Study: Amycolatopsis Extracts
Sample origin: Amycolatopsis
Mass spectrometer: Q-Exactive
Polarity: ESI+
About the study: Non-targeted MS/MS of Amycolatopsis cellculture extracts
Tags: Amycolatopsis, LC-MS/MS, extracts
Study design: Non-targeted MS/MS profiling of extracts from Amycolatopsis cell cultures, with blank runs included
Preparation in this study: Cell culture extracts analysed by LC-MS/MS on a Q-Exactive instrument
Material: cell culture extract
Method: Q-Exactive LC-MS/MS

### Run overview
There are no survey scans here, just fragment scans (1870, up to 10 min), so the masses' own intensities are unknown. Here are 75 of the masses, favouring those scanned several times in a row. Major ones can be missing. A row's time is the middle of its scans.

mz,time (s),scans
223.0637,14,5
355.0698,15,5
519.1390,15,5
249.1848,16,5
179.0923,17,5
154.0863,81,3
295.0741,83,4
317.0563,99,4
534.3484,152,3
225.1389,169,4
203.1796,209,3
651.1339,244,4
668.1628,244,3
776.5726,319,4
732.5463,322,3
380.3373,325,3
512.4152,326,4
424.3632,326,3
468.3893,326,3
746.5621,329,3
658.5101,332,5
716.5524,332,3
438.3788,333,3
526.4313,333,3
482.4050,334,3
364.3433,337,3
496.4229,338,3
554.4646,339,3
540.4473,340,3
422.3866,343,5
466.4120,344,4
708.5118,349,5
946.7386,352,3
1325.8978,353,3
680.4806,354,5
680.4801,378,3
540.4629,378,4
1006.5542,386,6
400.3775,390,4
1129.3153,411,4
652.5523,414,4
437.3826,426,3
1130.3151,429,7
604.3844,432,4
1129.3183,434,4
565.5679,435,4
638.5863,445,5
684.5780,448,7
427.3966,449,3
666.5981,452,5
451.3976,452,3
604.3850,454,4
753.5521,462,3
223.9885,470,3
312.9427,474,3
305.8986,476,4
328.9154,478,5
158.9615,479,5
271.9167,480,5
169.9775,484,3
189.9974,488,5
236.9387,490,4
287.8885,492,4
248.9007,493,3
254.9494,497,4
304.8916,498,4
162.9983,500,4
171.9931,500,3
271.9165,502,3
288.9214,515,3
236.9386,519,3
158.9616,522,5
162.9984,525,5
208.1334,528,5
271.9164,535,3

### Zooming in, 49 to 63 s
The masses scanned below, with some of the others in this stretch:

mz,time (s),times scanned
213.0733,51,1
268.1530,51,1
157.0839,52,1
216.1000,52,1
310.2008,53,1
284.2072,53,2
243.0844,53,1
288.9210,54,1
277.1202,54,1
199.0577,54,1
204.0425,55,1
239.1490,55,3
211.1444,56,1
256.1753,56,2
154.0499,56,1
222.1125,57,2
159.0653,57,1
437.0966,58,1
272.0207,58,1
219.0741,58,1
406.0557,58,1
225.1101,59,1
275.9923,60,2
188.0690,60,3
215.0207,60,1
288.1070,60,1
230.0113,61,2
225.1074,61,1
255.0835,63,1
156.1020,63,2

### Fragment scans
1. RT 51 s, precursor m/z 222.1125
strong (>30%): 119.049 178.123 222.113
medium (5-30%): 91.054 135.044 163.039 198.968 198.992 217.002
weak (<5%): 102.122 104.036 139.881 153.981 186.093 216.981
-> The ion is C12H16NO3+.
Peaks:
91.054 C7H7+
119.049 C8H7O+
135.044 C8H7O2+ (C4H9NO lost)
163.039 C9H7O3+ (C3H9N lost)
178.123 C11H16NO+ (CO2 lost)
222.113 C12H16NO3+ precursor

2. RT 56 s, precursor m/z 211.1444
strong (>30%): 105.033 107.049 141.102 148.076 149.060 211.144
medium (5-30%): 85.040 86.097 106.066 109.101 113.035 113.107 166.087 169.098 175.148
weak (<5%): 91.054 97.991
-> Likely formula C11H18N2O2 ([M+H]+, ion C11H19N2O2+).
Peaks:
85.040 C3H5N2O+
86.097 C5H12N+
91.054 C7H7+
105.033 C7H5O+
106.066 C7H8N+
107.049 C7H7O+
109.101 C8H13+
113.035 C4H5N2O2+ (C7H14 lost)
113.107 C6H13N2+ (C5H6O2 lost)
141.102 C7H13N2O+ (C4H6O lost)
148.076 C9H10NO+
166.087 C9H12NO2+ (C2H7N lost)
169.098 C8H13N2O2+ (C3H6 lost)
211.144 C11H19N2O2+ precursor

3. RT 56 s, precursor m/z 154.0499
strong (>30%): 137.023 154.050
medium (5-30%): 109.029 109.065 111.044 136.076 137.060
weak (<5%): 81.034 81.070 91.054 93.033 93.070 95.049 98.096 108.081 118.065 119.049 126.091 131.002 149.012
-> The ion is C7H8NO3+. Class: Benzene and substituted derivatives.
Peaks:
109.029 C6H5O2+ (CH3NO lost)
111.044 C6H7O2+ (HNCO lost)
137.023 C7H5O3+ (NH3 lost)
154.050 C7H8NO3+ precursor

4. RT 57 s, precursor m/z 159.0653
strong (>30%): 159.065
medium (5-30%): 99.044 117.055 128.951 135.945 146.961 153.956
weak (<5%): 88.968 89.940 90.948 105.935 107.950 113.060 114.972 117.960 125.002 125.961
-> Likely inorganic or metal-containing ion.

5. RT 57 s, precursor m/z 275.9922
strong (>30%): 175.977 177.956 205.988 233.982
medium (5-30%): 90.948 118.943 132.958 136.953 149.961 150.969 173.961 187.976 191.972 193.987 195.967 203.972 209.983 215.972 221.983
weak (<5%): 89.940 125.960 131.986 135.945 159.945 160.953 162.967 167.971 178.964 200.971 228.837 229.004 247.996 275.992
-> Likely inorganic or metal-containing ion.

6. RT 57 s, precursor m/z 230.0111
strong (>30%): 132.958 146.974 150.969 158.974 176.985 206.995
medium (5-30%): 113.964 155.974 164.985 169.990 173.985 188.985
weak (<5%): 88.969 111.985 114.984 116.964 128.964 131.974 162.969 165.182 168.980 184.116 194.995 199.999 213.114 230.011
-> Likely inorganic or metal-containing ion.

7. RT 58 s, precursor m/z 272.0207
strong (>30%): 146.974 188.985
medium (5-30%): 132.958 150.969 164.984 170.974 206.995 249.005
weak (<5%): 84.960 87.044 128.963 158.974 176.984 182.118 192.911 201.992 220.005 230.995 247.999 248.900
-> Tentative formulas, best first: C8H11NNaO6S+ 0.15.

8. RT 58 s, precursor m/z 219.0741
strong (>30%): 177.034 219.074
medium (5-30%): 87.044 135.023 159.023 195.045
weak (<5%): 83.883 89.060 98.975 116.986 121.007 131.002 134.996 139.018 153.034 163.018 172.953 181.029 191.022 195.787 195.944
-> Tentative composition C9H12N2NaO3+. This ion alone may not settle the call. Much of the strong signal is not assigned to this ion.

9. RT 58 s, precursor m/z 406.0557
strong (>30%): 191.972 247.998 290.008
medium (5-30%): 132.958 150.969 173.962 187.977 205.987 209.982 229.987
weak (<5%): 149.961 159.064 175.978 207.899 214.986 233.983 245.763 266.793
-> Likely inorganic or metal-containing ion.

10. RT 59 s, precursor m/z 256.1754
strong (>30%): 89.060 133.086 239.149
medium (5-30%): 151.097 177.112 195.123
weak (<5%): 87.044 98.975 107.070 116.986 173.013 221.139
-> [M+NH4]+ of C10H22O6: pentaethylene glycol, OCCOCCOCCOCCOCCO. Class: Organooxygen compounds.
Peaks:
89.060 C4H9O2+ (piece *CCOCCO)
133.086 C6H13O3+ (piece *CCOCCOCCO)
151.097 C6H15O4+ (piece *OCCOCCOCCO)
177.112 C8H17O4+ (piece *CCOCCOCCOCCO)
195.123 C8H19O5+ (piece *OCCOCCOCCOCCO)
239.149 C10H23O6+ (NH3 lost)
Possible structures for C10H22O6 [M+NH4]+ (probability):
pentaethylene glycol, OCCOCCOCCOCCOCCO 0.91
other 0.09

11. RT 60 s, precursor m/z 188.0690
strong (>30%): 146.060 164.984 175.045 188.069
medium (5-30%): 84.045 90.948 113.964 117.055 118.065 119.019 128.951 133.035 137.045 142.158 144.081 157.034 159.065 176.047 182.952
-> Low-mass fragments fit 144.081 C10H10N+, 118.065 C8H8N+, 117.055 C5H9O3+, 84.045 C4H6NO+.

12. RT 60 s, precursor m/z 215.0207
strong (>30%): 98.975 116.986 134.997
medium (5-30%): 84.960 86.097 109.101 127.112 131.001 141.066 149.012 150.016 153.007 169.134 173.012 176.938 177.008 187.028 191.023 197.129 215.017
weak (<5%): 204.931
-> Likely calcium adduct ion: CaC7H11O5+.

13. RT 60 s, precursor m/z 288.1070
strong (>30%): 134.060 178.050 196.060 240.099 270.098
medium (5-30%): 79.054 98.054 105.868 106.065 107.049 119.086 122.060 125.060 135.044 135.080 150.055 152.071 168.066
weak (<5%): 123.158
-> Likely formula C12H17NO7 ([M+H]+, ion C12H18NO7+).
Peaks:
79.054 C6H7+
106.065 C7H8N+
107.049 C7H7O+
119.086 C9H11+
122.060 C7H8NO+
125.060 C7H9O2+
134.060 C8H8NO+
135.044 C8H7O2+
135.080 C9H11O+
150.055 C8H8NO2+
152.071 C8H10NO2+
168.066 C8H10NO3+
178.050 C9H8NO3+
196.060 C9H10NO4+ (C3H8O3 lost)
270.098 C12H16NO6+ (H2O lost)

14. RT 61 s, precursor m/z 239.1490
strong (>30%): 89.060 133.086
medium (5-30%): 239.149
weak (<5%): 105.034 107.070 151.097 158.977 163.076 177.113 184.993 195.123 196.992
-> Elutes with scan 10, and together they fit one molecule, C10H22O6, as [M+NH4]+ there and [M+H]+ here. The ion is then C10H23O6+.
Peaks:
89.060 C4H9O2+
133.086 C6H13O3+
239.149 C10H23O6+ precursor

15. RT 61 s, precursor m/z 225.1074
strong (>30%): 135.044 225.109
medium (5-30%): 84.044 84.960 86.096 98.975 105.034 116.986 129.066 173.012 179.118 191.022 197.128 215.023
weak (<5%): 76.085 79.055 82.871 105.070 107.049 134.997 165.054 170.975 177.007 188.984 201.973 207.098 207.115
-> Low-mass fragments fit 86.096 C5H12N+, 84.044 C4H6NO+.

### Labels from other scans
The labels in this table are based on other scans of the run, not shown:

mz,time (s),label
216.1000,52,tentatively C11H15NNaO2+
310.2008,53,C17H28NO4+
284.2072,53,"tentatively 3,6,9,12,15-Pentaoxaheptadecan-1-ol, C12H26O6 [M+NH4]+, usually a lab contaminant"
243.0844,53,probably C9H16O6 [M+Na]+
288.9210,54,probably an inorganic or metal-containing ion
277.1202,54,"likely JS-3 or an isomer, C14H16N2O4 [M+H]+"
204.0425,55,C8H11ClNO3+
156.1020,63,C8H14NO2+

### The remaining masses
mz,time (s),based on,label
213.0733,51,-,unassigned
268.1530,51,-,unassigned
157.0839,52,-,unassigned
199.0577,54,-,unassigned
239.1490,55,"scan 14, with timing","probably [M+H]+ of the molecule that gives 256.1753 (pentaethylene glycol), usually a lab contaminant"
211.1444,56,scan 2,probably C11H18N2O2 [M+H]+
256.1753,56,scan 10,"pentaethylene glycol, C10H22O6 [M+NH4]+, usually a lab contaminant"
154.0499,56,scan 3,C7H8NO3+
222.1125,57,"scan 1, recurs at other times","C12H16NO3+ (perhaps background, or a peak's tail)"
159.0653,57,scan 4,probably an inorganic or metal-containing ion
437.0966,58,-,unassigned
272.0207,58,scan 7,unassigned
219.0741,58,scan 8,tentatively C9H12N2NaO3+ (the spectrum may be mixed)
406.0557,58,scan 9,probably an inorganic or metal-containing ion
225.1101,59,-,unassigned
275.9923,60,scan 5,probably an inorganic or metal-containing ion
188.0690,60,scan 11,unassigned
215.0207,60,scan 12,probably a calcium adduct ion
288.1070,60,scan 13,probably C12H17NO7 [M+H]+
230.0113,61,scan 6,probably an inorganic or metal-containing ion
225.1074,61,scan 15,unassigned
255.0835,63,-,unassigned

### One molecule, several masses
- At 56 s, 2 masses probably come from one molecule, pentaethylene glycol (C10H22O6), usually a lab contaminant: 256.1753 [M+NH4]+ and 239.1490 [M+H]+.